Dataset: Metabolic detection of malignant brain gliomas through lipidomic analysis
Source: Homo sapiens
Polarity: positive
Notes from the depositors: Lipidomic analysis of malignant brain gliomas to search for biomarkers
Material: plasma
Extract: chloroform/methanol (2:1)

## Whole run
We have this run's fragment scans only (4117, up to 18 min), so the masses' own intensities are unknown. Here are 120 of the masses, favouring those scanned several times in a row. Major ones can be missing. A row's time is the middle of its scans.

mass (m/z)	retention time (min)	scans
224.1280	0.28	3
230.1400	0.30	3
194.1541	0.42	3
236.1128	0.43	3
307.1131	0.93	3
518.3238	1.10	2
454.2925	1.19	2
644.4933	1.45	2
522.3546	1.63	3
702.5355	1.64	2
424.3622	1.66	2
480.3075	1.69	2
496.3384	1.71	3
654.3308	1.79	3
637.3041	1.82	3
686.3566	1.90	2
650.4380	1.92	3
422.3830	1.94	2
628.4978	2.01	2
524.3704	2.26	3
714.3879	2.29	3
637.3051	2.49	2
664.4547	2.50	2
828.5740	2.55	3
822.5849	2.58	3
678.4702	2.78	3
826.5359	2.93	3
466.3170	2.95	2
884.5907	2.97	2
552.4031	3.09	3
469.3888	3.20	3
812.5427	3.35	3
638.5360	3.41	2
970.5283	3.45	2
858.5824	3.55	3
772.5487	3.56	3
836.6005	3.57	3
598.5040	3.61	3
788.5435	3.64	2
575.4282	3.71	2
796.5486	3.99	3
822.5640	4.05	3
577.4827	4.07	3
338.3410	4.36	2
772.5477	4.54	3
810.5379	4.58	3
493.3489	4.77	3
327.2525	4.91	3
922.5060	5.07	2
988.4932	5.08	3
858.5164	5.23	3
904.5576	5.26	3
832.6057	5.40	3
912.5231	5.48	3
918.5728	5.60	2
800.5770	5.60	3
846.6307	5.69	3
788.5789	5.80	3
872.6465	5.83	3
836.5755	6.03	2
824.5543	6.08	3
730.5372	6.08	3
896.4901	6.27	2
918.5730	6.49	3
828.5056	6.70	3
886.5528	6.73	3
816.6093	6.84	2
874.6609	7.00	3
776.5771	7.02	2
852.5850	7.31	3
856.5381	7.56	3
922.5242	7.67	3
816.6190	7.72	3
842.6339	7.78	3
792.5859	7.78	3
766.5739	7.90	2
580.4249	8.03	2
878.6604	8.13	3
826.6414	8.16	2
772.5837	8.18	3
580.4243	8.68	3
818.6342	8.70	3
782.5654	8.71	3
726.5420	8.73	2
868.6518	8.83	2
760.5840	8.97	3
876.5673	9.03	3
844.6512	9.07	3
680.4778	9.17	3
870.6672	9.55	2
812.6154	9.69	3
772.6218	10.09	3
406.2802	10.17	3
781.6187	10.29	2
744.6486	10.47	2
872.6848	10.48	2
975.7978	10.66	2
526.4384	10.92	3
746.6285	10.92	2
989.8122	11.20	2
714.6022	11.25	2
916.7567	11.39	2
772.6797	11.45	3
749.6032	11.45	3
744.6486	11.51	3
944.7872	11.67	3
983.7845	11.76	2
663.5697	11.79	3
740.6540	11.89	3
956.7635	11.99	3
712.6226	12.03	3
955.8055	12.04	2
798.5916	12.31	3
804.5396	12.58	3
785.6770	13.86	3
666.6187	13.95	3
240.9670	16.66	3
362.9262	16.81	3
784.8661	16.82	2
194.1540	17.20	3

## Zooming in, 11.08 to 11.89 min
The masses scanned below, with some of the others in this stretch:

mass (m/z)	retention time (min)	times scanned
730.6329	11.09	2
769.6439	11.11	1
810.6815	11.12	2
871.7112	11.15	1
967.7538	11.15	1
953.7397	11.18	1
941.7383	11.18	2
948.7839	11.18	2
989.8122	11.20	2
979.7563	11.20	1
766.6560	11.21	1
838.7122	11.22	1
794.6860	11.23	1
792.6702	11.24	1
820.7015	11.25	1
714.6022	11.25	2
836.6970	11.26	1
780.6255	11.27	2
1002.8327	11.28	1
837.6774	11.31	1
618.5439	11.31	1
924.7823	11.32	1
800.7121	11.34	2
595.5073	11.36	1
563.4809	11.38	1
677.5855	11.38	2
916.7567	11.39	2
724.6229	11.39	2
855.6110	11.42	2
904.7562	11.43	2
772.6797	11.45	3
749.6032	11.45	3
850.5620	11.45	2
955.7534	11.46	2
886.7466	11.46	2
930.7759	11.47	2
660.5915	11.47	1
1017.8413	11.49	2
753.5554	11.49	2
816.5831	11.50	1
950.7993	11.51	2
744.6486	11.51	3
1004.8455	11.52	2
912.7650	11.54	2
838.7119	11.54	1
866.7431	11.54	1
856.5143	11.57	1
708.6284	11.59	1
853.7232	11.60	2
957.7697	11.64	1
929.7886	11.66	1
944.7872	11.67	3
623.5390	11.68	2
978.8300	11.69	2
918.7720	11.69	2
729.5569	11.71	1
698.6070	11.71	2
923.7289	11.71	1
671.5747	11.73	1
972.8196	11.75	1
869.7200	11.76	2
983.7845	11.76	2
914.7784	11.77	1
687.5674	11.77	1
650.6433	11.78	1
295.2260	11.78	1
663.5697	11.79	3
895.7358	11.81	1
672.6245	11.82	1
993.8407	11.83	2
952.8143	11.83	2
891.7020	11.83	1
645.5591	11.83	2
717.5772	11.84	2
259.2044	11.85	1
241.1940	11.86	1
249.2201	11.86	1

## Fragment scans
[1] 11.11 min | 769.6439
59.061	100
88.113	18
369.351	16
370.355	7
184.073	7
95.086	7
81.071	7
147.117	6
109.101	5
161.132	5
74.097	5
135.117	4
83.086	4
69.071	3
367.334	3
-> Low-mass fragments fit 161.132 C12H17+, 147.117 C11H15+, 109.101 C8H13+, 95.086 C7H11+, 88.113 C5H14N+, 81.071 C6H9+, 74.097 C4H12N+, 59.061 C2H7N2+. No formula scored well. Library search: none.

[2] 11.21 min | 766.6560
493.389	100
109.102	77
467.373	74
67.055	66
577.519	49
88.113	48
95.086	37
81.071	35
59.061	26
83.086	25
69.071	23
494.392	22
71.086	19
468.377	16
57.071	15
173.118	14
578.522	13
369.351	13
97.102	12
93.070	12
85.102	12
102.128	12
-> Composition C46H88NO7+; not identified further.
Peak formulas, by exact mass:
  57.071 C4H9+
  67.055 C5H7+
  69.071 C5H9+
  71.086 C5H11+
  81.071 C6H9+
  83.086 C6H11+
  85.102 C6H13+
  93.070 C7H9+
  95.086 C7H11+
  97.102 C7H13+
  109.102 C8H13+
  173.118 C9H17O3+
  467.373 C28H51O5+
  493.389 C30H53O5+
  577.519 C37H69O4+

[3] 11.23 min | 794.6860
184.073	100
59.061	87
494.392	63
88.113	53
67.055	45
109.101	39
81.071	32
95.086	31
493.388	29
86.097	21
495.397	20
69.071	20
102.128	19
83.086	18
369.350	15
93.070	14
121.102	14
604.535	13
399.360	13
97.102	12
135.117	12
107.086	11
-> Low-mass fragments fit 135.117 C10H15+, 121.102 C9H13+, 109.101 C8H13+, 107.086 C8H11+, 102.128 C6H16N+, 97.102 C7H13+, 95.086 C7H11+, 93.070 C7H9+, 88.113 C5H14N+, 86.097 C5H12N+, 83.086 C6H11+, 81.071 C6H9+, 69.071 C5H9+, 67.055 C5H7+, 59.061 C2H7N2+. No formula scored well. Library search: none.

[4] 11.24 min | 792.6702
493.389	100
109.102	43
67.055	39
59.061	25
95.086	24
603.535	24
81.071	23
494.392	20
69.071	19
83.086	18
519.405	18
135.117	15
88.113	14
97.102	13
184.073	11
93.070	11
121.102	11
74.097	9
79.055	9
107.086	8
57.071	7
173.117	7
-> Tentative composition C48H90NO7+.
Peak formulas, by exact mass:
  57.071 C4H9+
  67.055 C5H7+
  69.071 C5H9+
  79.055 C6H7+
  81.071 C6H9+
  83.086 C6H11+
  93.070 C7H9+
  95.086 C7H11+
  97.102 C7H13+
  107.086 C8H11+
  109.102 C8H13+
  121.102 C9H13+
  135.117 C10H15+
  173.117 C9H17O3+
  493.389 C30H53O5+
  519.405 C32H55O5+
  603.535 C39H71O4+

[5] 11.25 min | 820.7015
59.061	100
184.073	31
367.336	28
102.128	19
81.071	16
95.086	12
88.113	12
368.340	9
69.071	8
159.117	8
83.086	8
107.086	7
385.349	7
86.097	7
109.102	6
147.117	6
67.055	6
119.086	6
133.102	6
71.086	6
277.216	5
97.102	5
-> Low-mass fragments fit 159.117 C12H15+, 147.117 C11H15+, 133.102 C10H13+, 119.086 C9H11+, 109.102 C8H13+, 107.086 C8H11+, 102.128 C6H16N+, 97.102 C7H13+, 95.086 C7H11+, 88.113 C5H14N+, 86.097 C5H12N+, 83.086 C6H11+, 81.071 C6H9+, 71.086 C5H11+, 69.071 C5H9+, 67.055 C5H7+, 59.061 C2H7N2+. No formula scored well. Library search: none.

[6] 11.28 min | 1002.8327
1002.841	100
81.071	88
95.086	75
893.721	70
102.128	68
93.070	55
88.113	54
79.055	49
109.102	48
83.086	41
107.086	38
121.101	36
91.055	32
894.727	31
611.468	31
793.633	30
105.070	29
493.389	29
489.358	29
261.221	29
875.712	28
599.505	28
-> Low-mass fragments fit 121.101 C9H13+, 109.102 C8H13+, 107.086 C8H11+, 105.070 C8H9+, 102.128 C6H16N+, 95.086 C7H11+, 93.070 C7H9+, 91.055 C7H7+, 88.113 C5H14N+, 83.086 C6H11+, 81.071 C6H9+, 79.055 C6H7+. No formula scored well. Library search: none.

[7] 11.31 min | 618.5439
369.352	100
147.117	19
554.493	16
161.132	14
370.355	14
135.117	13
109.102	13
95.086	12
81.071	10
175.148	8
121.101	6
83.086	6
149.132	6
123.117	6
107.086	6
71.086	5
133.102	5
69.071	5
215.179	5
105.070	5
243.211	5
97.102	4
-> Tentative composition C39H72NO4+.
Peak formulas, by exact mass:
  69.071 C5H9+
  71.086 C5H11+
  81.071 C6H9+
  83.086 C6H11+
  95.086 C7H11+
  97.102 C7H13+
  105.070 C8H9+
  107.086 C8H11+
  109.102 C8H13+
  121.101 C9H13+
  123.117 C9H15+
  133.102 C10H13+
  135.117 C10H15+
  147.117 C11H15+
  149.132 C11H17+
  161.132 C12H17+
  175.148 C13H19+
  243.211 C18H27+
  369.352 C27H45+
  554.493 C37H64NO2+

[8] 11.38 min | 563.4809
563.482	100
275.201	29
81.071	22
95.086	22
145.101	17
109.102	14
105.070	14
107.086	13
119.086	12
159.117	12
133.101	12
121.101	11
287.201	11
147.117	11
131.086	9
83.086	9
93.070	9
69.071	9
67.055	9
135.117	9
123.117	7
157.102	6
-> Level 4: C39H63O2+.
Peak formulas, by exact mass:
  67.055 C5H7+
  69.071 C5H9+
  81.071 C6H9+
  83.086 C6H11+
  93.070 C7H9+
  95.086 C7H11+
  105.070 C8H9+
  107.086 C8H11+
  109.102 C8H13+
  119.086 C9H11+
  121.101 C9H13+
  123.117 C9H15+
  131.086 C10H11+
  133.101 C10H13+
  135.117 C10H15+
  145.101 C11H13+
  147.117 C11H15+
  157.102 C12H13+
  159.117 C12H15+
  275.201 C18H27O2+
  287.201 C19H27O2+
  563.482 precursor

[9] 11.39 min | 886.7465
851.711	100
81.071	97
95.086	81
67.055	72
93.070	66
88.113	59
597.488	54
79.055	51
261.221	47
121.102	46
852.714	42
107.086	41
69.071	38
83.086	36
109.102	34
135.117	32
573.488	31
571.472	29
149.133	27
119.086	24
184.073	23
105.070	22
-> Composition C55H100NO7+; not identified further.
Peak formulas, by exact mass:
  67.055 C5H7+
  69.071 C5H9+
  79.055 C6H7+
  81.071 C6H9+
  83.086 C6H11+
  93.070 C7H9+
  95.086 C7H11+
  105.070 C8H9+
  107.086 C8H11+
  109.102 C8H13+
  119.086 C9H11+
  121.102 C9H13+
  135.117 C10H15+
  149.133 C11H17+
  261.221 C18H29O+
  571.472 C37H63O4+
  573.488 C37H65O4+
  597.488 C39H65O4+
  851.711 C55H95O6+ (H2O + NH3 lost)

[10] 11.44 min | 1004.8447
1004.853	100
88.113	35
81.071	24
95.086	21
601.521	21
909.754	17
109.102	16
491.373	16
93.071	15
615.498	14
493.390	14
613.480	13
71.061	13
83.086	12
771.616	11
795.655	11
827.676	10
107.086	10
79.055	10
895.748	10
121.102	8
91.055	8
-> Low-mass fragments fit 121.102 C9H13+, 109.102 C8H13+, 107.086 C8H11+, 95.086 C7H11+, 93.071 C7H9+, 91.055 C7H7+, 88.113 C5H14N+, 83.086 C6H11+, 81.071 C6H9+, 79.055 C6H7+, 71.061 C3H7N2+. No formula scored well. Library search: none.

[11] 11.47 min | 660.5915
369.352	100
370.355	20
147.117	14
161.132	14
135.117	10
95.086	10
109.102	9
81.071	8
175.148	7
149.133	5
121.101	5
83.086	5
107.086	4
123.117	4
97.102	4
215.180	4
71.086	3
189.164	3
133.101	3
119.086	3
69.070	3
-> Ion C42H78NO4+, likely [M+NH4]+ of C42H74O4; structure open. Likely class: Steroids and steroid derivatives.
Peak formulas, by exact mass:
  81.071 C6H9+
  83.086 C6H11+
  95.086 C7H11+
  97.102 C7H13+
  107.086 C8H11+
  109.102 C8H13+
  121.101 C9H13+
  123.117 C9H15+
  135.117 C10H15+
  147.117 C11H15+
  149.133 C11H17+
  161.132 C12H17+
  175.148 C13H19+
  369.352 C27H45+

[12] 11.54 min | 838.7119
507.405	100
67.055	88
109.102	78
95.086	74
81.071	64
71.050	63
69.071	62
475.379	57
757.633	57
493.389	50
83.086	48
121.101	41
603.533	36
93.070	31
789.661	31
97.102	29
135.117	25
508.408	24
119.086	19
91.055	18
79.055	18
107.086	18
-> Ion C50H96NO8+, likely [M+NH4]+ of C50H92O8; structure open. Likely class: Glycerolipids.
Structure candidates for C50H92O8 [M+NH4]+, most likely first:
  CCCCCCCCC=CCCCCCCCC(=O)OCC(COC(=O)CCCCCCCC(OC)OC)OC(=O)CCCCCCCC=CCCCCCCCC (in silico), p=0.12
  CCCCCCCCC=CCCCCCCCC(=O)OCC(COC(=O)CCCCCCCC=CCCCCCCCC)OC(=O)CCCCCCCC(OC)OC (in silico), p=0.04
  something else, p=0.84
Peak formulas, by exact mass:
  67.055 C5H7+
  69.071 C5H9+
  71.050 C4H7O+
  79.055 C6H7+
  81.071 C6H9+
  83.086 C6H11+
  91.055 C7H7+
  93.070 C7H9+
  95.086 C7H11+
  97.102 C7H13+
  107.086 C8H11+
  109.102 C8H13+
  119.086 C9H11+
  121.101 C9H13+
  135.117 C10H15+
  493.389 C30H53O5+
  507.405 C31H55O5+
  757.633 C48H85O6+
  789.661 C49H89O7+

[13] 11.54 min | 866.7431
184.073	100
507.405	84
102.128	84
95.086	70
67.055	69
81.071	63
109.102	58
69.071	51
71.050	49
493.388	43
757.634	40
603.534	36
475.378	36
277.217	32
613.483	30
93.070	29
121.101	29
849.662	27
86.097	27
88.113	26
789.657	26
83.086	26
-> Low-mass fragments fit 121.101 C9H13+, 109.102 C8H13+, 102.128 C6H16N+, 95.086 C7H11+, 93.070 C7H9+, 88.113 C5H14N+, 86.097 C5H12N+, 83.086 C6H11+, 81.071 C6H9+, 71.050 C4H7O+, 69.071 C5H9+, 67.055 C5H7+. No formula scored well. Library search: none.

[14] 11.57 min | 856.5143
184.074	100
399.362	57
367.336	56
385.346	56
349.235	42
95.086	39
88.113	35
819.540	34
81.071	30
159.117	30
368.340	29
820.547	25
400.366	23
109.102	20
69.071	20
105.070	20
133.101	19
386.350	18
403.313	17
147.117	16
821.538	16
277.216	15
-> Low-mass fragments fit 159.117 C12H15+, 147.117 C11H15+, 133.101 C10H13+, 109.102 C8H13+, 105.070 C8H9+, 95.086 C7H11+, 88.113 C5H14N+, 81.071 C6H9+, 69.071 C5H9+. No formula scored well. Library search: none.

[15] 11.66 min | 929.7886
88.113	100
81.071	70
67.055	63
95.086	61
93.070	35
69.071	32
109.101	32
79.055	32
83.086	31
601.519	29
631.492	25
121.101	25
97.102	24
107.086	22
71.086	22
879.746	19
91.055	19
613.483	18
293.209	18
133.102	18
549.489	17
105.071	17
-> Composition C57H105N2O7+; not identified further. Another ion of the same compound would help confirm this.
Peak formulas, by exact mass:
  67.055 C5H7+
  69.071 C5H9+
  71.086 C5H11+
  79.055 C6H7+
  81.071 C6H9+
  83.086 C6H11+
  88.113 C5H14N+
  91.055 C7H7+
  93.070 C7H9+
  95.086 C7H11+
  97.102 C7H13+
  105.071 C8H9+
  107.086 C8H11+
  109.101 C8H13+
  121.101 C9H13+
  133.102 C10H13+
  293.209 C13H29N2O5+
  549.489 C35H65O4+

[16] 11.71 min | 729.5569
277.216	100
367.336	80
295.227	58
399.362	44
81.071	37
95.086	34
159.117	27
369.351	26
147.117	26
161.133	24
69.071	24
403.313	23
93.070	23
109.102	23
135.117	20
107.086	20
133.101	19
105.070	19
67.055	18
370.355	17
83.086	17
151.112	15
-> Low-mass fragments fit 161.133 C12H17+, 159.117 C12H15+, 147.117 C11H15+, 135.117 C10H15+, 133.101 C10H13+, 109.102 C8H13+, 107.086 C8H11+, 105.070 C8H9+, 95.086 C7H11+, 93.070 C7H9+, 83.086 C6H11+, 81.071 C6H9+, 69.071 C5H9+, 67.055 C5H7+. Formula candidates: C45H78O5P+, score 0.21. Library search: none.

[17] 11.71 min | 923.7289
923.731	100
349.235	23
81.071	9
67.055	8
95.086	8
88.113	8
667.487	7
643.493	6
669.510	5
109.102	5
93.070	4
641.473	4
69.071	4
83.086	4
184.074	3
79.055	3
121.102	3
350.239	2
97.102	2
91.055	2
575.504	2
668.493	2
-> Tentative composition C56H100NaO8+.
Peak formulas, by exact mass:
  67.055 C5H7+
  69.071 C5H9+
  79.055 C6H7+
  81.071 C6H9+
  83.086 C6H11+
  91.055 C7H7+
  93.070 C7H9+
  95.086 C7H11+
  97.102 C7H13+
  109.102 C8H13+
  121.102 C9H13+
  349.235 C19H34NaO4+
  923.731 precursor

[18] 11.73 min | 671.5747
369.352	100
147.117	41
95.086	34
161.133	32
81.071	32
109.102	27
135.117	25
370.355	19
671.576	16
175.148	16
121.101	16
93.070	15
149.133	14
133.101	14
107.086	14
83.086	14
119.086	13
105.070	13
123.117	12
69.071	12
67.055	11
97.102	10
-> Formula candidates: C47H75O2+, score 0.74. Top candidate: [M+H]+ of C47H74O2. Under C47H75O2+: fragment formulas: 369.352 C27H45+, 175.148 C13H19+, 161.133 C12H17+, 149.133 C11H17+, 147.117 C11H15+, 135.117 C10H15+, 133.101 C10H13+, 123.117 C9H15+, 121.101 C9H13+, 119.086 C9H11+, 109.102 C8H13+, 107.086 C8H11+, 105.070 C8H9+, 97.102 C7H13+, 95.086 C7H11+, 93.070 C7H9+, 83.086 C6H11+, 81.071 C6H9+, 69.071 C5H9+, 67.055 C5H7+. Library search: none.

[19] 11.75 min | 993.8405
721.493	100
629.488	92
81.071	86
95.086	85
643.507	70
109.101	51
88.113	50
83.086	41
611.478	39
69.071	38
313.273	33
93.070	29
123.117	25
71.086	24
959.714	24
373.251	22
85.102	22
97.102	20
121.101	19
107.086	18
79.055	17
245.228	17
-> Low-mass fragments fit 123.117 C9H15+, 121.101 C9H13+, 109.101 C8H13+, 107.086 C8H11+, 97.102 C7H13+, 95.086 C7H11+, 93.070 C7H9+, 88.113 C5H14N+, 85.102 C6H13+, 83.086 C6H11+, 81.071 C6H9+, 79.055 C6H7+, 71.086 C5H11+, 69.071 C5H9+. No formula scored well. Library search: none.

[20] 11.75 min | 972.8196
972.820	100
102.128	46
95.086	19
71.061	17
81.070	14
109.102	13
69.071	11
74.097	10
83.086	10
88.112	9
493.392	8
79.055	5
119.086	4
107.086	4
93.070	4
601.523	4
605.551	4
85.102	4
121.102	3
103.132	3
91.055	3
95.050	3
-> Low-mass fragments fit 121.102 C9H13+, 119.086 C9H11+, 109.102 C8H13+, 107.086 C8H11+, 102.128 C6H16N+, 95.086 C7H11+, 95.050 C6H7O+, 93.070 C7H9+, 91.055 C7H7+, 88.112 C5H14N+, 85.102 C6H13+, 83.086 C6H11+, 81.070 C6H9+, 79.055 C6H7+, 74.097 C4H12N+, 71.061 C3H7N2+, 69.071 C5H9+. No formula scored well. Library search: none.

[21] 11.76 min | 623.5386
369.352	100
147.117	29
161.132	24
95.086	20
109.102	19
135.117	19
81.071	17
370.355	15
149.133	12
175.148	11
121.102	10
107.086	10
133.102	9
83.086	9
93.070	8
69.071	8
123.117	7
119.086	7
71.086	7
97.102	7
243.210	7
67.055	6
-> Tentatively the lipid CE 15:2;O (C42H70O3, [M+H]+).
Peak formulas, by exact mass:
  67.055 C5H7+
  69.071 C5H9+
  71.086 C5H11+
  81.071 C6H9+
  83.086 C6H11+
  93.070 C7H9+
  95.086 C7H11+
  97.102 C7H13+
  107.086 C8H11+
  109.102 C8H13+
  119.086 C9H11+
  121.102 C9H13+
  123.117 C9H15+
  133.102 C10H13+
  135.117 C10H15+
  147.117 C11H15+
  149.133 C11H17+
  161.132 C12H17+
  175.148 C13H19+
  369.352 C27H45+

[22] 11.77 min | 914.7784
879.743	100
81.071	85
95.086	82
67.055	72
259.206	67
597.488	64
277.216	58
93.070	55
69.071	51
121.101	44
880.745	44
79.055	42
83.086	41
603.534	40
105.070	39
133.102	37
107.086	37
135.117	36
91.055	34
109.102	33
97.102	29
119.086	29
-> Tentative composition C57H104NO7+.
Peak formulas, by exact mass:
  67.055 C5H7+
  69.071 C5H9+
  79.055 C6H7+
  81.071 C6H9+
  83.086 C6H11+
  91.055 C7H7+
  93.070 C7H9+
  95.086 C7H11+
  97.102 C7H13+
  105.070 C8H9+
  107.086 C8H11+
  109.102 C8H13+
  119.086 C9H11+
  121.101 C9H13+
  133.102 C10H13+
  135.117 C10H15+
  259.206 C18H27O+
  277.216 C18H29O2+
  597.488 C39H65O4+
  603.534 C39H71O4+
  879.743 C57H99O6+ (H2O + NH3 lost)

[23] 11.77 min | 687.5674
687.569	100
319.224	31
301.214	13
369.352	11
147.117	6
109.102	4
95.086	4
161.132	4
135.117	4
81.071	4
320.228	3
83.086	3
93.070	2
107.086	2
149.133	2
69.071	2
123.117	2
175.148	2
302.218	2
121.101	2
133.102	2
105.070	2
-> Tentative composition C45H76NaO3+.
Peak formulas, by exact mass:
  69.071 C5H9+
  81.071 C6H9+
  83.086 C6H11+
  93.070 C7H9+
  95.086 C7H11+
  105.070 C8H9+
  107.086 C8H11+
  109.102 C8H13+
  121.101 C9H13+
  123.117 C9H15+
  133.102 C10H13+
  135.117 C10H15+
  147.117 C11H15+
  149.133 C11H17+
  161.132 C12H17+
  175.148 C13H19+
  301.214 C18H30NaO2+
  319.224 C18H32NaO3+
  687.569 precursor

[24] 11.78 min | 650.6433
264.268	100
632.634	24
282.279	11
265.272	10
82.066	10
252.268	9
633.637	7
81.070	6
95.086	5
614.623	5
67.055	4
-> The fragments point to ceramide: Cer 18:1;O2/24:0, C42H83NO3, [M+H]+. Double-bond positions are not determined.
Peak formulas, by exact mass:
  81.070 C6H9+
  82.066 C5H8N+
  95.086 C7H11+
  252.268 C17H34N+
  264.268 C18H34N+
  282.279 C18H36NO+
  614.623 C42H80NO+ (2 H2O lost)
  632.634 C42H82NO2+ (H2O lost)

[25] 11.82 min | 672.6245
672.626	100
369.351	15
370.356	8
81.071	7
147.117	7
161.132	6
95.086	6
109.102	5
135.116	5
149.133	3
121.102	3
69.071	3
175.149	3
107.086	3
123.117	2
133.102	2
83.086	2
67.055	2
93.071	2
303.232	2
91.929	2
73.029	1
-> Appears at about the same time as scan 24, and together they fit one molecule, C42H83NO3, as [M+H]+ there and [M+Na]+ here. Tentatively the lipid Cer 42:1;O2 (C42H83NO3, [M+Na]+). Another ion of the same compound would help confirm this.
Peak formulas, by exact mass:
  67.055 C5H7+
  69.071 C5H9+
  73.029 C3H5O2+
  81.071 C6H9+
  83.086 C6H11+
  93.071 C7H9+
  95.086 C7H11+
  107.086 C8H11+
  109.102 C8H13+
  121.102 C9H13+
  123.117 C9H15+
  133.102 C10H13+
  135.116 C10H15+
  147.117 C11H15+
  149.133 C11H17+
  161.132 C12H17+
  175.149 C13H19+
  672.626 precursor

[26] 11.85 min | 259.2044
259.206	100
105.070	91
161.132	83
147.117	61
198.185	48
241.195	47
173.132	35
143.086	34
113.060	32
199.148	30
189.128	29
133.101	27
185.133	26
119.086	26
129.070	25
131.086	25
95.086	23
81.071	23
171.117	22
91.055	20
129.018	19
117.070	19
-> Composition C18H27O+; not identified further.
Peak formulas, by exact mass:
  81.071 C6H9+
  91.055 C7H7+
  95.086 C7H11+
  105.070 C8H9+
  117.070 C9H9+
  119.086 C9H11+
  129.070 C10H9+
  131.086 C10H11+
  133.101 C10H13+
  143.086 C11H11+
  147.117 C11H15+
  161.132 C12H17+ (C6H10O lost)
  171.117 C13H15+ (C5H12O lost)
  173.132 C13H17+ (C5H10O lost)
  185.133 C14H17+ (C4H10O lost)
  189.128 C13H17O+ (C5H10 lost)
  199.148 C15H19+ (C3H8O lost)
  241.195 C18H25+ (H2O lost)
  259.206 precursor

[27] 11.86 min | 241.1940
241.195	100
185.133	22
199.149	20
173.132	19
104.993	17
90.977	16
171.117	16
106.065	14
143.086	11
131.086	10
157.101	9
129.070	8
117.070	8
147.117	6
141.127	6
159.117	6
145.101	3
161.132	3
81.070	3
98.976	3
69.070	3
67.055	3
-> Composition C18H25+; not identified further.
Peak formulas, by exact mass:
  67.055 C5H7+
  69.070 C5H9+
  81.070 C6H9+
  117.070 C9H9+
  129.070 C10H9+
  131.086 C10H11+
  143.086 C11H11+ (C7H14 lost)
  145.101 C11H13+ (C7H12 lost)
  147.117 C11H15+ (C7H10 lost)
  157.101 C12H13+ (C6H12 lost)
  159.117 C12H15+ (C6H10 lost)
  161.132 C12H17+ (C6H8 lost)
  171.117 C13H15+ (C5H10 lost)
  173.132 C13H17+ (C5H8 lost)
  185.133 C14H17+ (C4H8 lost)
  199.149 C15H19+ (C3H6 lost)
  241.195 precursor

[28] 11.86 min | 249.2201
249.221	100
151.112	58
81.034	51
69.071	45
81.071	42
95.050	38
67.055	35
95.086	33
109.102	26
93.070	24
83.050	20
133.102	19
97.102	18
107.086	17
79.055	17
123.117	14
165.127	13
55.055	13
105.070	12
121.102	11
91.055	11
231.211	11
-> Composition C17H29O+; not identified further.
Peak formulas, by exact mass:
  55.055 C4H7+
  67.055 C5H7+
  69.071 C5H9+
  79.055 C6H7+
  81.034 C5H5O+
  81.071 C6H9+
  83.050 C5H7O+
  91.055 C7H7+
  93.070 C7H9+
  95.050 C6H7O+
  95.086 C7H11+
  97.102 C7H13+
  105.070 C8H9+
  107.086 C8H11+
  109.102 C8H13+
  121.102 C9H13+
  123.117 C9H15+
  133.102 C10H13+
  151.112 C10H15O+ (C7H14 lost)
  165.127 C11H17O+ (C6H12 lost)
  231.211 C17H27+ (H2O lost)
  249.221 precursor

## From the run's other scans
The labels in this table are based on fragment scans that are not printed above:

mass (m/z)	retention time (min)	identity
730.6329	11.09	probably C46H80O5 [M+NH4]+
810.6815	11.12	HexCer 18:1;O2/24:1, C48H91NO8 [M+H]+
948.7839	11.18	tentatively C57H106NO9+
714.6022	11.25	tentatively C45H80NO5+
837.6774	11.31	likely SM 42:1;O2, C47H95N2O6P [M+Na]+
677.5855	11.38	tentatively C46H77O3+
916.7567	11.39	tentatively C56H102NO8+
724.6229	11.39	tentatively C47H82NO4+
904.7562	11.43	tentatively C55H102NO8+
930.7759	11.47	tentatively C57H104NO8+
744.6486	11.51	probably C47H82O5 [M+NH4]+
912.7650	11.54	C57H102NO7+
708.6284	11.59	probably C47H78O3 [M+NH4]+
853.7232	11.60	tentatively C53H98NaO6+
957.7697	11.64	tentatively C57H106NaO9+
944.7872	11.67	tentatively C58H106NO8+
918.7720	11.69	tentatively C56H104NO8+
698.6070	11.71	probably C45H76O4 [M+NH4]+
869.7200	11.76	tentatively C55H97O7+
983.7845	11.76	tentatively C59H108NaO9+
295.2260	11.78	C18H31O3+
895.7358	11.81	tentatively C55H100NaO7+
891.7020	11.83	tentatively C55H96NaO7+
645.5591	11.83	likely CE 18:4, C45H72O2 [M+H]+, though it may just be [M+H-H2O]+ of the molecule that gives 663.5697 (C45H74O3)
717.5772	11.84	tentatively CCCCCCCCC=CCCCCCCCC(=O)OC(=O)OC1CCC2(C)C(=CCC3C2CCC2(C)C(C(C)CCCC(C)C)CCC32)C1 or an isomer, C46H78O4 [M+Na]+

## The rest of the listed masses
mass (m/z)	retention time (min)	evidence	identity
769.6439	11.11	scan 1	unknown
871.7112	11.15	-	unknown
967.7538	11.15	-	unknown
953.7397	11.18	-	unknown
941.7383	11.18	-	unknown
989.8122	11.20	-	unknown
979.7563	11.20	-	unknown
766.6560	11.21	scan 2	C46H88NO7+
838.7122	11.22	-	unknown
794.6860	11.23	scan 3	unknown
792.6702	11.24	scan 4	tentatively C48H90NO7+
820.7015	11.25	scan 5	unknown
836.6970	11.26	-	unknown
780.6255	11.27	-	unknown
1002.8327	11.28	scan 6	unknown
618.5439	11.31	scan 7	tentatively C39H72NO4+
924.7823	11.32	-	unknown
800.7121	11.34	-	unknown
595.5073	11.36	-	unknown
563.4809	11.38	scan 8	C39H63O2+
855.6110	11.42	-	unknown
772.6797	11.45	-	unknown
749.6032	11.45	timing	probably [M+Na]+ of the molecule that gives 744.6486 (C47H82O5)
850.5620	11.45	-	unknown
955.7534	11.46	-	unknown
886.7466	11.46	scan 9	C55H100NO7+
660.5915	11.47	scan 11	probably C42H74O4 [M+NH4]+
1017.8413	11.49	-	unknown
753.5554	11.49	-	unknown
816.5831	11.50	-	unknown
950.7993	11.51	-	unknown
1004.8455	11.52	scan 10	unknown
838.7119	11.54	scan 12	probably C50H92O8 [M+NH4]+
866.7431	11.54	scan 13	unknown
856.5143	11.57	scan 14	unknown
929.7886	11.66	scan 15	probably C57H105N2O7+
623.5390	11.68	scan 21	tentatively CE 15:2;O, C42H70O3 [M+H]+
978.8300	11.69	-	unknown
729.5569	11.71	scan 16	unknown
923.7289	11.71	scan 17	tentatively C56H100NaO8+
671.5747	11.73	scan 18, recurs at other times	unknown (perhaps background, or a peak's tail)
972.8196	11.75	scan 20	unknown
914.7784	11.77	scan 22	tentatively C57H104NO7+
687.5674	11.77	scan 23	tentatively C45H76NaO3+
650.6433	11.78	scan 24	Cer 18:1;O2/24:0, C42H83NO3 [M+H]+
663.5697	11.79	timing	probably [M+H-H2O]+ of the molecule that gives 698.6070 (C45H76O4)
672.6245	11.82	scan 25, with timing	probably [M+Na]+ of the molecule that gives 650.6433 (Cer 18:1;O2/24:0)
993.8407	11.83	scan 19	unknown
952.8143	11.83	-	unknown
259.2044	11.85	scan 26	C18H27O+
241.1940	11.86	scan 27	C18H25+
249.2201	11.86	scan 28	C17H29O+

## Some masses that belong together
- At 11.51 min, 2 masses probably come from one molecule, C47H82O5: 744.6486 [M+NH4]+ and 749.6032 [M+Na]+.
- At 11.71 min, 2 masses probably come from one molecule, C45H76O4: 698.6070 [M+NH4]+ and 663.5697 [M+H-H2O]+.
- At 11.78 min, 2 masses probably come from one molecule, Cer 18:1;O2/24:0 (C42H83NO3): 650.6433 [M+H]+ and 672.6245 [M+Na]+.